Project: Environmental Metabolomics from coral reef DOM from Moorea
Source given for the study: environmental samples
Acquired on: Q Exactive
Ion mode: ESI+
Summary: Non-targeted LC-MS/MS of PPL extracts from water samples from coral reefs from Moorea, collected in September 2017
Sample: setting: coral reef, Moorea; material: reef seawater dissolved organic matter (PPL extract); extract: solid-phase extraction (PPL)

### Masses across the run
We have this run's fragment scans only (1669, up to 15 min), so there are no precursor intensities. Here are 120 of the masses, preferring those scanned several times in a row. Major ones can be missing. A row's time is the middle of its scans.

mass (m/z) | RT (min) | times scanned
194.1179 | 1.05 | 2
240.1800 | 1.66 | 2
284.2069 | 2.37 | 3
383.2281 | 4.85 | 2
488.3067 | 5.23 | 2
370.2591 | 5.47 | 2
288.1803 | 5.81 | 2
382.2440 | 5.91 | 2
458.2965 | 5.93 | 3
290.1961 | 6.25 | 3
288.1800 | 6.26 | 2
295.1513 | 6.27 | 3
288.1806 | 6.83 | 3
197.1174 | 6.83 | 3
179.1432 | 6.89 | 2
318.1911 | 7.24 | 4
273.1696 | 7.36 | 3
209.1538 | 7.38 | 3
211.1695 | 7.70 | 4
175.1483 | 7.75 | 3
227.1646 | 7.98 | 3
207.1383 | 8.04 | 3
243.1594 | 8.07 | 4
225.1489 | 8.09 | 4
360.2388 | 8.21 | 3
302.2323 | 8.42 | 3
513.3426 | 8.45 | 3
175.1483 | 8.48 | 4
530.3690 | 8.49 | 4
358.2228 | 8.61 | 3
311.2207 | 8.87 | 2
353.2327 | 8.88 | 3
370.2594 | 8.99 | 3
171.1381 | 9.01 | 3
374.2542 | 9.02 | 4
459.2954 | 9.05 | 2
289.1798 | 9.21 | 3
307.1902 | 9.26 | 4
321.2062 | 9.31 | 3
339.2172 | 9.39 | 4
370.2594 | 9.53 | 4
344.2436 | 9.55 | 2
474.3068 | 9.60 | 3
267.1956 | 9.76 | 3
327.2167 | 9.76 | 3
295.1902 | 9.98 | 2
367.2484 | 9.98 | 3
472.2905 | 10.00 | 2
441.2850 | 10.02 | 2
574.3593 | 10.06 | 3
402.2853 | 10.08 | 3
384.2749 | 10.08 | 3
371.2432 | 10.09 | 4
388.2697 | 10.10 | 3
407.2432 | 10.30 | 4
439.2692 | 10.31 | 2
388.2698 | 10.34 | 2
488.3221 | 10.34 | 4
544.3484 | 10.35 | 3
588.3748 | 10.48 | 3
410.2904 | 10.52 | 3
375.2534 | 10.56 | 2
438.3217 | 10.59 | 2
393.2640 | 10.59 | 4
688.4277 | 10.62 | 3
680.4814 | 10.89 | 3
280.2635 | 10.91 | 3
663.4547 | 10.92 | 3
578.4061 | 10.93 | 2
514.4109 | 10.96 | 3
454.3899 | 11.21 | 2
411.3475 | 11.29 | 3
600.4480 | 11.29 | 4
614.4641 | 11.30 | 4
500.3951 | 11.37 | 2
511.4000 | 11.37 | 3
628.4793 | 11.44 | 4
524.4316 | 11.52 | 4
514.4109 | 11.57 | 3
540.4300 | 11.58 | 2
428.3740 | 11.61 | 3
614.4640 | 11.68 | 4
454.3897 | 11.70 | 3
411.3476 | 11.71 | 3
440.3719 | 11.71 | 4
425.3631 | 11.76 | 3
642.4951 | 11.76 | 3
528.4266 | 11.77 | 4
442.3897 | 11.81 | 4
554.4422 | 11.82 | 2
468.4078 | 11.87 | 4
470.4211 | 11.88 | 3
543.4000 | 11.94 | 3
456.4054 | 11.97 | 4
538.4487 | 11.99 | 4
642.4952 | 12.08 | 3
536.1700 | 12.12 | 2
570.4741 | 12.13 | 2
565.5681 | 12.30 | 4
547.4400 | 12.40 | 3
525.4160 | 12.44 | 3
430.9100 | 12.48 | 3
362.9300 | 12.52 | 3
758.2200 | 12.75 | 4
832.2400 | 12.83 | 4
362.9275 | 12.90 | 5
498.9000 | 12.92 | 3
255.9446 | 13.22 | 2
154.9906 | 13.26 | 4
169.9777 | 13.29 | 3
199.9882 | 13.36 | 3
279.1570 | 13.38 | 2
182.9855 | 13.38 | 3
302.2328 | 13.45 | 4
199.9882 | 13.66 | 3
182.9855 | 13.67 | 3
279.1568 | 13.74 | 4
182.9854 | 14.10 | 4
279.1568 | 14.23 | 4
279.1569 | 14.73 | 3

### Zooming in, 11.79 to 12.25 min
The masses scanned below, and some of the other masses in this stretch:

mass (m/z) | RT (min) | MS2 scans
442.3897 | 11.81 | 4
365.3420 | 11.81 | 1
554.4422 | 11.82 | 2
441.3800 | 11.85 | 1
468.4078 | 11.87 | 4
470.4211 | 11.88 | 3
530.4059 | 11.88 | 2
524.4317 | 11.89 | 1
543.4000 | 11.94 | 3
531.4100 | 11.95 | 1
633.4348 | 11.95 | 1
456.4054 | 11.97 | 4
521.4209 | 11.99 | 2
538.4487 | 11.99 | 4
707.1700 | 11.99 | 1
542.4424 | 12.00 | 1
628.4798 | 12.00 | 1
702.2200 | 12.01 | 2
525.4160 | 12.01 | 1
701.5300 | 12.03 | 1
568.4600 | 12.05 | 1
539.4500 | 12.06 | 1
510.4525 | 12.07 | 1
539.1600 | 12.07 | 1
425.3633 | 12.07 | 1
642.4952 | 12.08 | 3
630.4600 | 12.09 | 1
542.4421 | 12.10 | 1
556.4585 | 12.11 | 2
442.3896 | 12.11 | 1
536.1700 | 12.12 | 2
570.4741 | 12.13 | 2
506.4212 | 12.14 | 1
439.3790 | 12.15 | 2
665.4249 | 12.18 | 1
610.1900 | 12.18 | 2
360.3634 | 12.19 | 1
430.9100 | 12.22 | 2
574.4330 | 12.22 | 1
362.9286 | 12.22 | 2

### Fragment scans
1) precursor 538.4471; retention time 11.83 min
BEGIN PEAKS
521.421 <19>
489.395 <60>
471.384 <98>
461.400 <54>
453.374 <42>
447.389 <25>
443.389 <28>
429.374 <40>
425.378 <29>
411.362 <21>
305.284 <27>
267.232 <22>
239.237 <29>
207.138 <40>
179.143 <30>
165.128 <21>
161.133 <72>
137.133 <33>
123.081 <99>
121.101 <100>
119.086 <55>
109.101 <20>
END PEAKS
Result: C32H60NO5+; most likely C32H56O5 as [M+NH4]+. No structure assigned. (p = 0.98).
Peaks: m/z 521.421 C32H57O5+ (loss of NH3); m/z 489.395 C31H53O4+; m/z 471.384 C31H51O3+; m/z 461.400 C30H53O3+ (loss of C2H7NO2); m/z 453.374 C31H49O2+; m/z 443.389 C30H51O2+; m/z 429.374 C29H49O2+; m/z 425.378 C30H49O+; m/z 411.362 C29H47O+; m/z 305.284 C21H37O+; m/z 267.232 C17H31O2+; m/z 239.237 C16H31O+; m/z 207.138 C13H19O2+; m/z 179.143 C12H19O+; m/z 165.128 C11H17O+; m/z 161.133 C12H17+; m/z 137.133 C10H17+; m/z 123.081 C8H11O+; m/z 119.086 C9H11+; m/z 109.101 C8H13+

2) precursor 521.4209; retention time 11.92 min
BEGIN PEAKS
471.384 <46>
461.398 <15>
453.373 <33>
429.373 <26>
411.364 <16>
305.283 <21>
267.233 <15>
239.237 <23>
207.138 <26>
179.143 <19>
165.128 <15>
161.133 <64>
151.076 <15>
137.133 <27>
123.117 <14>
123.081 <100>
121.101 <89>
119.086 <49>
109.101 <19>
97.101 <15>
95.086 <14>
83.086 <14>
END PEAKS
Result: Comes out with scan 1, and the two masses fit one molecule, C32H56O5, as [M+NH4]+ there and [M+H]+ here. So this ion is probably C32H57O5+.
Peaks: m/z 471.384 C31H51O3+; m/z 461.398 C30H53O3+ (loss of C2H4O2); m/z 453.373 C31H49O2+; m/z 429.373 C29H49O2+ (loss of C3H8O3); m/z 411.364 C29H47O+; m/z 305.283 C21H37O+; m/z 267.233 C17H31O2+; m/z 239.237 C16H31O+; m/z 207.138 C13H19O2+; m/z 179.143 C12H19O+; m/z 165.128 C11H17O+; m/z 161.133 C12H17+; m/z 151.076 C9H11O2+; m/z 137.133 C10H17+; m/z 123.081 C8H11O+; m/z 119.086 C9H11+; m/z 109.101 C8H13+; m/z 97.101 C7H13+; m/z 95.086 C7H11+; m/z 83.086 C6H11+

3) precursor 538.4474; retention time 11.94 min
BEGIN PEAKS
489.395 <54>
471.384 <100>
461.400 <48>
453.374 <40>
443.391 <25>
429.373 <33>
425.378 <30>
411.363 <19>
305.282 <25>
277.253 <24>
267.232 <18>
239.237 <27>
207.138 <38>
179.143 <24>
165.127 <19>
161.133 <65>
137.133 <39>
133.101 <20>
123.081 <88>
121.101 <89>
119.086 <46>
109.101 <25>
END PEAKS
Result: C32H60NO5+; most likely C32H56O5 as [M+NH4]+. No structure assigned. (p = 0.98).
Peaks: m/z 489.395 C31H53O4+; m/z 471.384 C31H51O3+; m/z 461.400 C30H53O3+ (loss of C2H7NO2); m/z 453.374 C31H49O2+; m/z 443.391 C30H51O2+; m/z 429.373 C29H49O2+; m/z 425.378 C30H49O+; m/z 411.363 C29H47O+; m/z 277.253 C19H33O+; m/z 267.232 C17H31O2+; m/z 239.237 C16H31O+; m/z 207.138 C13H19O2+; m/z 179.143 C12H19O+; m/z 165.127 C11H17O+; m/z 161.133 C12H17+; m/z 137.133 C10H17+; m/z 133.101 C10H13+; m/z 123.081 C8H11O+; m/z 119.086 C9H11+; m/z 109.101 C8H13+

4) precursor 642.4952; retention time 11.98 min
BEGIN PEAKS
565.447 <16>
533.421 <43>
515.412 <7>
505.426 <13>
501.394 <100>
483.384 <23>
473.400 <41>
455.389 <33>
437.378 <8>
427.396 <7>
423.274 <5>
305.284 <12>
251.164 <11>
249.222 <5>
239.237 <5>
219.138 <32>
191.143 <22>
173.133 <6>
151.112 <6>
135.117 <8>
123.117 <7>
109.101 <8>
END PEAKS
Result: C36H68NO8+; most likely C36H64O8 as [M+NH4]+. No structure assigned. Some main peaks are unassigned, so the spectrum may be mixed.

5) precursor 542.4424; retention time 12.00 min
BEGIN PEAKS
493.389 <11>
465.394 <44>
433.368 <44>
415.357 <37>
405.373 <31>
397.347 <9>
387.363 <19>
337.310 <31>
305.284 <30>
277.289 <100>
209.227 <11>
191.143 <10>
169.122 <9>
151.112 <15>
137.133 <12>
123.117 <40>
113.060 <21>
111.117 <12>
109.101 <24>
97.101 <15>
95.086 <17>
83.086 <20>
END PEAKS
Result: C31H60NO6+; most likely C31H56O6 as [M+NH4]+. No structure assigned. (p = 0.99).
Peaks: m/z 493.389 C30H53O5+; m/z 465.394 C29H53O4+ (loss of C2H7NO2); m/z 433.368 C28H49O3+; m/z 415.357 C28H47O2+; m/z 405.373 C27H49O2+ (loss of C4H11NO4); m/z 397.347 C28H45O+; m/z 337.310 C22H41O2+; m/z 305.284 C21H37O+; m/z 277.289 C20H37+; m/z 209.227 C15H29+; m/z 191.143 C13H19O+; m/z 169.122 C10H17O2+; m/z 137.133 C10H17+; m/z 113.060 C6H9O2+; m/z 111.117 C8H15+; m/z 109.101 C8H13+; m/z 97.101 C7H13+; m/z 95.086 C7H11+; m/z 83.086 C6H11+

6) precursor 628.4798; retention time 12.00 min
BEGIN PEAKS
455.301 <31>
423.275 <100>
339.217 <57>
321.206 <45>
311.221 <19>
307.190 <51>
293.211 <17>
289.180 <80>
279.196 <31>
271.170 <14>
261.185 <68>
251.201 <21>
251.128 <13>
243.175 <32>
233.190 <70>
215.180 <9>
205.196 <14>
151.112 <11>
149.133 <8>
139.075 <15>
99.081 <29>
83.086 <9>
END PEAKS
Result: C35H66NO8+; most likely C35H62O8 as [M+NH4]+. No structure assigned. (p = 0.83).
Peaks: m/z 455.301 C25H43O7+ (loss of C10H23NO); m/z 339.217 C19H31O5+; m/z 321.206 C19H29O4+; m/z 311.221 C18H31O4+; m/z 307.190 C18H27O4+; m/z 293.211 C18H29O3+; m/z 289.180 C18H25O3+; m/z 279.196 C17H27O3+; m/z 271.170 C18H23O2+; m/z 261.185 C17H25O2+; m/z 251.201 C16H27O2+; m/z 251.128 C14H19O4+; m/z 243.175 C17H23O+; m/z 233.190 C16H25O+; m/z 215.180 C16H23+; m/z 205.196 C15H25+; m/z 149.133 C11H17+; m/z 139.075 C8H11O2+; m/z 99.081 C6H11O+; m/z 83.086 C6H11+

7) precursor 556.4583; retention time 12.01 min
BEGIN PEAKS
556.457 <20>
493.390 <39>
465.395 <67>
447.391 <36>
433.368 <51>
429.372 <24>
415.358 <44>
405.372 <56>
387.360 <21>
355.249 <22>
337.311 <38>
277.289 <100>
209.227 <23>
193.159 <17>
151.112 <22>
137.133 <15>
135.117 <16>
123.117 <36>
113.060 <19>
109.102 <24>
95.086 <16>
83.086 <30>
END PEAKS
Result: Ion formula probably C32H62NO6+. Another ion of the same compound would help confirm this. (p = 0.89).
Peaks: m/z 556.457 precursor; m/z 493.390 C30H53O5+; m/z 465.395 C29H53O4+ (loss of C3H9NO2); m/z 429.372 C29H49O2+; m/z 405.372 C27H49O2+ (loss of C5H13NO4); m/z 355.249 C20H35O5+; m/z 337.311 C22H41O2+; m/z 277.289 C20H37+; m/z 209.227 C15H29+; m/z 193.159 C13H21O+; m/z 137.133 C10H17+; m/z 113.060 C6H9O2+; m/z 109.102 C8H13+; m/z 95.086 C7H11+; m/z 83.086 C6H11+

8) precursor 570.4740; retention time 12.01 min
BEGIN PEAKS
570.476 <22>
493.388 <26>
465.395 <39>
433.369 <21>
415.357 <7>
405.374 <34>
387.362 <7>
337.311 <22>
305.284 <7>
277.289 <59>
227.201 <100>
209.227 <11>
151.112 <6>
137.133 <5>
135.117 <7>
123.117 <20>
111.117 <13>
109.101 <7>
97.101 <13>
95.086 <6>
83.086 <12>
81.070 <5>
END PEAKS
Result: Ion formula probably C33H64NO6+. (p = 0.57).
Peaks: m/z 570.476 precursor; m/z 493.388 C30H53O5+; m/z 465.395 C29H53O4+ (loss of C4H11NO2); m/z 405.374 C27H49O2+ (loss of C6H15NO4); m/z 337.311 C22H41O2+; m/z 305.284 C21H37O+; m/z 277.289 C20H37+; m/z 227.201 C14H27O2+; m/z 209.227 C15H29+; m/z 137.133 C10H17+; m/z 111.117 C8H15+; m/z 109.101 C8H13+; m/z 97.101 C7H13+; m/z 95.086 C7H11+; m/z 83.086 C6H11+; m/z 81.070 C6H9+

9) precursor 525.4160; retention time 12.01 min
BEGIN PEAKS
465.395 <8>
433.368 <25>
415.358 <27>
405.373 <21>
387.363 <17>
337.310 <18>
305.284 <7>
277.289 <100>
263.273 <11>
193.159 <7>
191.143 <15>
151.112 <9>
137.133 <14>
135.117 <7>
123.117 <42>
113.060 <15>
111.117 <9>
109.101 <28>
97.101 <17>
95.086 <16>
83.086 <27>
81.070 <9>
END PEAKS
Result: Ion formula probably C31H57O6+. (p = 0.80).
Peaks: m/z 465.395 C29H53O4+ (loss of C2H4O2); m/z 433.368 C28H49O3+ (loss of C3H8O3); m/z 415.358 C28H47O2+; m/z 405.373 C27H49O2+ (loss of C4H8O4); m/z 387.363 C27H47O+ (loss of C4H10O5); m/z 337.310 C22H41O2+ (loss of C9H16O4); m/z 305.284 C21H37O+; m/z 277.289 C20H37+; m/z 263.273 C19H35+; m/z 193.159 C13H21O+; m/z 191.143 C13H19O+; m/z 137.133 C10H17+; m/z 113.060 C6H9O2+; m/z 111.117 C8H15+; m/z 109.101 C8H13+; m/z 97.101 C7H13+; m/z 95.086 C7H11+; m/z 83.086 C6H11+; m/z 81.070 C6H9+

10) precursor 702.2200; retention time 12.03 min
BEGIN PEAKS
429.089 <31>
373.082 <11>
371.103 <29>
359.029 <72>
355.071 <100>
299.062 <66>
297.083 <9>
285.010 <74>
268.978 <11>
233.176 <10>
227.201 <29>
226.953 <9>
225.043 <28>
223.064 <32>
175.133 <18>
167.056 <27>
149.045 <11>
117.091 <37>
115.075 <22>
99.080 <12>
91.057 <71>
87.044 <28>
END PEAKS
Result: Likely siloxane background ion. (p = 0.95)

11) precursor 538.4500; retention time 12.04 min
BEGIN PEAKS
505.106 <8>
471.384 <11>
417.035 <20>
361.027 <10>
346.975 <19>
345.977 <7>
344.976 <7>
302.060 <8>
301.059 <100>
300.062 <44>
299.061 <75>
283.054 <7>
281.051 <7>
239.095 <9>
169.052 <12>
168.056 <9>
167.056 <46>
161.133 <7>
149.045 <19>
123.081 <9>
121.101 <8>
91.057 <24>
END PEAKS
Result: Ion formula probably C32H60NO5+. A better scan would help confirm this. Some main peaks are unassigned, so the spectrum may be mixed.

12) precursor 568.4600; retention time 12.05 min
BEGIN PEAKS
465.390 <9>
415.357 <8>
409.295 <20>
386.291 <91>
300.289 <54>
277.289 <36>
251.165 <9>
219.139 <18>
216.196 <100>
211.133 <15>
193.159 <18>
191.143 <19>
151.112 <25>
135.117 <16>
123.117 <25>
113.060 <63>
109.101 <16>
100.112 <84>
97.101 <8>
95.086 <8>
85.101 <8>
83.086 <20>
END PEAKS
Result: Fragments with one fitting formula: 113.060 C6H9O2+, 109.101 C8H13+, 100.112 C6H14N+, 97.101 C7H13+, 95.086 C7H11+, 85.101 C6H13+, 83.086 C6H11+. Candidate ion formulas, none certain: C33H62NO6+ 0.46. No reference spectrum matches.

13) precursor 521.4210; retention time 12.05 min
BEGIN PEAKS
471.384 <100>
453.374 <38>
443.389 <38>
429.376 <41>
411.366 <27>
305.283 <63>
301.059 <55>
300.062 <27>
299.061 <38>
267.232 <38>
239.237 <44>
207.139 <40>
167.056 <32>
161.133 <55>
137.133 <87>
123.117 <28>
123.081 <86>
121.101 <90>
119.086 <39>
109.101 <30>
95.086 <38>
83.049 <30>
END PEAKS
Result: This mass peaks at the same time as that of scan 1, and the two masses fit one molecule, C32H56O5, as [M+NH4]+ there and [M+H]+ here. So this ion is probably C32H57O5+.
Peaks: m/z 471.384 C31H51O3+; m/z 453.374 C31H49O2+; m/z 443.389 C30H51O2+ (loss of C2H6O3); m/z 305.283 C21H37O+; m/z 267.232 C17H31O2+; m/z 239.237 C16H31O+; m/z 207.139 C13H19O2+; m/z 161.133 C12H17+; m/z 137.133 C10H17+; m/z 123.081 C8H11O+; m/z 119.086 C9H11+; m/z 109.101 C8H13+; m/z 95.086 C7H11+; m/z 83.049 C5H7O+

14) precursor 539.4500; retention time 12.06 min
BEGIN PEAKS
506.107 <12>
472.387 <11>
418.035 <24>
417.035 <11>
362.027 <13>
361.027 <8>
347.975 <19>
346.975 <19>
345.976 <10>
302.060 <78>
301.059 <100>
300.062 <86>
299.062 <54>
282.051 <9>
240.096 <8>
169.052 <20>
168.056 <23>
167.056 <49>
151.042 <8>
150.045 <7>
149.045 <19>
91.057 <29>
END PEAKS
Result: Ion formula probably C32H60NO5+. What was isolated is the M+1 isotope of that ion.

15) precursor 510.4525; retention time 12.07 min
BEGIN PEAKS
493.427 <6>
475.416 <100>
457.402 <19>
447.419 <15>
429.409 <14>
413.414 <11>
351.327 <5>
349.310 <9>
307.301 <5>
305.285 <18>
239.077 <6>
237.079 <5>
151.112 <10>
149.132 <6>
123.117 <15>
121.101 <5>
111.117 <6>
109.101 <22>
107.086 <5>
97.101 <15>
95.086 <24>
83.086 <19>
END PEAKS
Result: Ion formula probably C31H60NO4+. (p = 0.89).
Peaks: m/z 493.427 C31H57O4+ (loss of NH3); m/z 475.416 C31H55O3+ (loss of H2O + NH3); m/z 447.419 C30H55O2+ (loss of CH5NO2); m/z 429.409 C30H53O+; m/z 413.414 C30H53+; m/z 351.327 C23H43O2+ (loss of C8H17NO2); m/z 349.310 C23H41O2+ (loss of C8H19NO2); m/z 307.301 C21H39O+; m/z 305.285 C21H37O+; m/z 149.132 C11H17+; m/z 111.117 C8H15+; m/z 109.101 C8H13+; m/z 107.086 C8H11+; m/z 97.101 C7H13+; m/z 95.086 C7H11+; m/z 83.086 C6H11+

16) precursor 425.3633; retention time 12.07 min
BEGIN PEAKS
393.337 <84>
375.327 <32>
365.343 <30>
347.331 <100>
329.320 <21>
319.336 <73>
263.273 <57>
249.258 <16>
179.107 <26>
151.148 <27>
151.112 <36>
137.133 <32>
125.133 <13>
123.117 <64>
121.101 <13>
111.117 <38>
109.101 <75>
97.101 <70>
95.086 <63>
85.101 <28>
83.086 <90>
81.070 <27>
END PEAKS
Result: The ion is C26H49O4+. (p = 0.97).
Peaks: m/z 393.337 C25H45O3+ (loss of CH4O); m/z 375.327 C25H43O2+; m/z 365.343 C24H45O2+ (loss of C2H4O2); m/z 347.331 C24H43O+ (loss of C2H6O3); m/z 329.320 C24H41+; m/z 319.336 C23H43+ (loss of C3H6O4); m/z 263.273 C19H35+ (loss of C7H14O4); m/z 249.258 C18H33+ (loss of C8H16O4); m/z 179.107 C11H15O2+; m/z 151.148 C11H19+; m/z 137.133 C10H17+; m/z 125.133 C9H17+; m/z 111.117 C8H15+; m/z 109.101 C8H13+; m/z 97.101 C7H13+; m/z 95.086 C7H11+; m/z 85.101 C6H13+; m/z 83.086 C6H11+; m/z 81.070 C6H9+

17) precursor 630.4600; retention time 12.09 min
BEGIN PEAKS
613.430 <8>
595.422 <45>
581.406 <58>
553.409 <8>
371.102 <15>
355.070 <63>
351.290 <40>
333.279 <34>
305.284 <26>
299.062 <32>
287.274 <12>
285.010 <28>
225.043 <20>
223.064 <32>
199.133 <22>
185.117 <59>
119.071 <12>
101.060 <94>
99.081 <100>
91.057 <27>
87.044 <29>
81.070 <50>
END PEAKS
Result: The ion is C34H64NO9+. (p = 0.97).
Peaks: m/z 613.430 C34H61O9+ (loss of NH3); m/z 595.422 C34H59O8+ (loss of H2O + NH3); m/z 581.406 C33H57O8+; m/z 553.409 C32H57O7+ (loss of C2H7NO2); m/z 351.290 C22H39O3+; m/z 333.279 C22H37O2+; m/z 305.284 C21H37O+; m/z 287.274 C21H35+; m/z 223.064 C14H9NO2+•; m/z 199.133 C11H19O3+; m/z 185.117 C10H17O3+; m/z 119.071 C5H11O3+; m/z 101.060 C5H9O2+; m/z 99.081 C6H11O+; m/z 87.044 C4H7O2+; m/z 81.070 C6H9+

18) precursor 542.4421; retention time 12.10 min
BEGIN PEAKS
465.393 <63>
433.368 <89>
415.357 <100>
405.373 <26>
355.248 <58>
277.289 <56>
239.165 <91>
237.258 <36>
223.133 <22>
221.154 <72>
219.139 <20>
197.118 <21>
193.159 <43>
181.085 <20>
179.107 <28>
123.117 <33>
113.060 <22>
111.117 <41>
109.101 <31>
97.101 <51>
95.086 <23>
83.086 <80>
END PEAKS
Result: C31H60NO6+; most likely C31H56O6 as [M+NH4]+. No structure assigned. (p = 0.96).
Peaks: m/z 465.393 C29H53O4+ (loss of C2H7NO2); m/z 433.368 C28H49O3+; m/z 415.357 C28H47O2+; m/z 405.373 C27H49O2+ (loss of C4H11NO4); m/z 355.248 C20H35O5+ (loss of C11H25NO); m/z 277.289 C20H37+; m/z 239.165 C14H23O3+; m/z 237.258 C17H33+; m/z 223.133 C13H19O3+; m/z 221.154 C14H21O2+; m/z 219.139 C14H19O2+; m/z 197.118 C11H17O3+; m/z 193.159 C13H21O+; m/z 181.085 C10H13O3+; m/z 179.107 C11H15O2+; m/z 113.060 C6H9O2+; m/z 111.117 C8H15+; m/z 109.101 C8H13+; m/z 97.101 C7H13+; m/z 95.086 C7H11+; m/z 83.086 C6H11+

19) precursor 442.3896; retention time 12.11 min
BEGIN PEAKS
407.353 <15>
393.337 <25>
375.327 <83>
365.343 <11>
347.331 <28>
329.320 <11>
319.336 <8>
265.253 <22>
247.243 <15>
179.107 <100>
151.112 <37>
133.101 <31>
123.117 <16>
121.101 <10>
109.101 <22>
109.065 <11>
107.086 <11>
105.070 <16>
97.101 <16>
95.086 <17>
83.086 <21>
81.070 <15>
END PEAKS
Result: The ion is C26H52NO4+. (p = 1.00).
Peaks: m/z 407.353 C26H47O3+ (loss of H2O + NH3); m/z 393.337 C25H45O3+; m/z 375.327 C25H43O2+; m/z 365.343 C24H45O2+ (loss of C2H7NO2); m/z 347.331 C24H43O+; m/z 329.320 C24H41+; m/z 319.336 C23H43+ (loss of C3H9NO4); m/z 265.253 C18H33O+ (loss of C8H19NO3); m/z 179.107 C11H15O2+; m/z 133.101 C10H13+; m/z 109.101 C8H13+; m/z 109.065 C7H9O+; m/z 107.086 C8H11+; m/z 105.070 C8H9+; m/z 97.101 C7H13+; m/z 95.086 C7H11+; m/z 83.086 C6H11+; m/z 81.070 C6H9+

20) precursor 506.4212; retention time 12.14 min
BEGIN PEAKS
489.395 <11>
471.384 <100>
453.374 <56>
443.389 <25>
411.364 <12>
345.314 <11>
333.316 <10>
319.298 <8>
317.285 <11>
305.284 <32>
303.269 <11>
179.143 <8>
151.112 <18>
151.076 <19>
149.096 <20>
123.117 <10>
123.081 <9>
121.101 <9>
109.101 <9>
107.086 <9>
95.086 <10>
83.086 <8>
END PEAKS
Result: The ion is C31H56NO4+. (p = 0.92).
Peaks: m/z 489.395 C31H53O4+ (loss of NH3); m/z 471.384 C31H51O3+ (loss of H2O + NH3); m/z 453.374 C31H49O2+ (loss of 2 H2O + NH3); m/z 443.389 C30H51O2+ (loss of CH5NO2); m/z 411.364 C29H47O+; m/z 345.314 C24H41O+ (loss of C7H15NO3); m/z 333.316 C23H41O+ (loss of C8H15NO3); m/z 317.285 C22H37O+ (loss of C9H19NO3); m/z 305.284 C21H37O+; m/z 303.269 C21H35O+; m/z 179.143 C12H19O+; m/z 151.076 C9H11O2+; m/z 149.096 C10H13O+; m/z 123.081 C8H11O+; m/z 109.101 C8H13+; m/z 107.086 C8H11+; m/z 95.086 C7H11+; m/z 83.086 C6H11+

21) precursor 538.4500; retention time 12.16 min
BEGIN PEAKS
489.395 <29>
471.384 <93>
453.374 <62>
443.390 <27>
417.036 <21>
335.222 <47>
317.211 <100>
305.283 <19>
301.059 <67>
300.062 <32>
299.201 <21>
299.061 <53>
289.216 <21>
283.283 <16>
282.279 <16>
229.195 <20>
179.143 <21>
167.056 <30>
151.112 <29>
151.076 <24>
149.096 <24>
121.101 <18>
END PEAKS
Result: Fragments with one fitting formula: 149.096 C10H13O+. Formula: undetermined. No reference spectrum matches.

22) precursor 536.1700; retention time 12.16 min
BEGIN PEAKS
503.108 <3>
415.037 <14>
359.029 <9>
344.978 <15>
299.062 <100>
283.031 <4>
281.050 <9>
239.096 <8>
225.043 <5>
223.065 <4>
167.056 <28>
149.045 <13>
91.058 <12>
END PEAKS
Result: Likely siloxane background ion. (p = 0.95)

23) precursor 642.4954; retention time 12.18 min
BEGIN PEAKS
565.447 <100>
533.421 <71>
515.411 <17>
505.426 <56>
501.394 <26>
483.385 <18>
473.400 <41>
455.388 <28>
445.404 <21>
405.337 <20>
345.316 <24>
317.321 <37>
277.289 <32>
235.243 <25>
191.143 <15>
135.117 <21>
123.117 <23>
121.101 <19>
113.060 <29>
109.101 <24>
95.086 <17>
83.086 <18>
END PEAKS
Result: C36H68NO8+; most likely C36H64O8 as [M+NH4]+. No structure assigned. (p = 0.98).
Peaks: m/z 565.447 C34H61O6+ (loss of C2H7NO2); m/z 533.421 C33H57O5+; m/z 515.411 C33H55O4+; m/z 505.426 C32H57O4+ (loss of C4H11NO4); m/z 445.404 C30H53O2+ (loss of C6H15NO6); m/z 405.337 C26H45O3+; m/z 345.316 C24H41O+; m/z 317.321 C23H41+; m/z 277.289 C20H37+; m/z 235.243 C17H31+; m/z 191.143 C13H19O+; m/z 113.060 C6H9O2+; m/z 109.101 C8H13+; m/z 95.086 C7H11+; m/z 83.086 C6H11+

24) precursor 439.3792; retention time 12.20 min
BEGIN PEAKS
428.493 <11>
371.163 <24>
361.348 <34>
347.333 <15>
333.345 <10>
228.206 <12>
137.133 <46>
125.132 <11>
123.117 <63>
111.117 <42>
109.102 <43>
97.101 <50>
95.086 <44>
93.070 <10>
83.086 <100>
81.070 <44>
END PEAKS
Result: Ion formula probably C27H51O4+. (p = 0.67).
Peaks: m/z 361.348 C25H45O+ (loss of C2H6O3); m/z 137.133 C10H17+; m/z 125.132 C9H17+; m/z 111.117 C8H15+; m/z 109.102 C8H13+; m/z 97.101 C7H13+; m/z 95.086 C7H11+; m/z 93.070 C7H9+; m/z 83.086 C6H11+; m/z 81.070 C6H9+

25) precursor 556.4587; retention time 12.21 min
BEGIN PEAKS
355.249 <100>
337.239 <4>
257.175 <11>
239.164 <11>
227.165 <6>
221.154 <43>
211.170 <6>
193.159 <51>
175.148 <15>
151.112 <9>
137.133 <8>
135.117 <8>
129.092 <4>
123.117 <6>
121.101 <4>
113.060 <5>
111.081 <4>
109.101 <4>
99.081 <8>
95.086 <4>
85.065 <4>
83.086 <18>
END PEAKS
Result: Candidate ion formulas, none certain: C32H62NO6+ 0.80. The first would be C32H58O6 as [M+NH4]+. Assuming C32H62NO6+: assigned ions: 355.249 C20H35O5+, 257.175 C14H25O4+, 239.164 C14H23O3+, 227.165 C13H23O3+, 221.154 C14H21O2+, 211.170 C13H23O2+, 193.159 C13H21O+, 175.148 C13H19+, 137.133 C10H17+, 129.092 C7H13O2+, 113.060 C6H9O2+, 111.081 C7H11O+, 109.101 C8H13+, 99.081 C6H11O+, 95.086 C7H11+, 85.065 C5H9O+, 83.086 C6H11+. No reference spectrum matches.

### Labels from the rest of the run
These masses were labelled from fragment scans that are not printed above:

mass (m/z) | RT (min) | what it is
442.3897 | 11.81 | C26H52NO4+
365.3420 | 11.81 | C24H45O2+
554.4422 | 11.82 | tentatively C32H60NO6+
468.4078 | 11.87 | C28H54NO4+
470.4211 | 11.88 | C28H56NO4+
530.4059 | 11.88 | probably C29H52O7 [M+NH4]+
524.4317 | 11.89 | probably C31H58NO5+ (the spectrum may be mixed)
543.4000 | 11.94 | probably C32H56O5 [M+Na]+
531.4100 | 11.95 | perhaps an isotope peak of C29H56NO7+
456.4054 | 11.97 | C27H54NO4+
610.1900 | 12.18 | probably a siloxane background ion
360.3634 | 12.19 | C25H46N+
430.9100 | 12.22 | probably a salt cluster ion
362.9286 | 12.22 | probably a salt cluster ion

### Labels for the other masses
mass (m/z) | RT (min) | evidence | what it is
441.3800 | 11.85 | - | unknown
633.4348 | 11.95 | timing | probably [M+Na]+ of the molecule that gives 628.4798 (C35H62O8)
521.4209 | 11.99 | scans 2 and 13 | probably C32H56O5 [M+H]+
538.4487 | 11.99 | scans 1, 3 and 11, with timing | probably [M+NH4]+ of the molecule that gives 521.4209 (C32H56O5)
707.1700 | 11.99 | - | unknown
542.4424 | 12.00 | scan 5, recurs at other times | probably C31H56O6 [M+NH4]+ (perhaps background, or a peak's tail)
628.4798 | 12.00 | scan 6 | probably C35H62O8 [M+NH4]+
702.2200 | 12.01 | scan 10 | probably a siloxane background ion
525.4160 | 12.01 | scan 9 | tentatively C31H57O6+
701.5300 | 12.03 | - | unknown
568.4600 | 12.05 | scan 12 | unknown
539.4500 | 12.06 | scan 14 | perhaps an isotope peak of C32H60NO5+
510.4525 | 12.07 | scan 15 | tentatively C31H60NO4+
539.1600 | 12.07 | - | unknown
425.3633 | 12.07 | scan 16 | C26H49O4+
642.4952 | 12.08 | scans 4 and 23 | probably C36H64O8 [M+NH4]+ (the spectrum may be mixed)
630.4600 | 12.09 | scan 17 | C34H64NO9+
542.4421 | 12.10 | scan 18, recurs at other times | probably C31H56O6 [M+NH4]+ (perhaps background, or a peak's tail)
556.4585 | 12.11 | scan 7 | tentatively C32H62NO6+
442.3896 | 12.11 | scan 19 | C26H52NO4+
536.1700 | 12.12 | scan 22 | probably a siloxane background ion
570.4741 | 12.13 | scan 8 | tentatively C33H64NO6+
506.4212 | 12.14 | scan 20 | C31H56NO4+
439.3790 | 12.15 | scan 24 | tentatively C27H51O4+
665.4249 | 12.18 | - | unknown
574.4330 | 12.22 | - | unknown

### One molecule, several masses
- At 11.99 min, 2 masses probably come from one molecule, C32H56O5: 521.4209 [M+H]+ and 538.4487 [M+NH4]+.
- At 12.00 min, 2 masses probably come from one molecule, C35H62O8: 628.4798 [M+NH4]+ and 633.4348 [M+Na]+.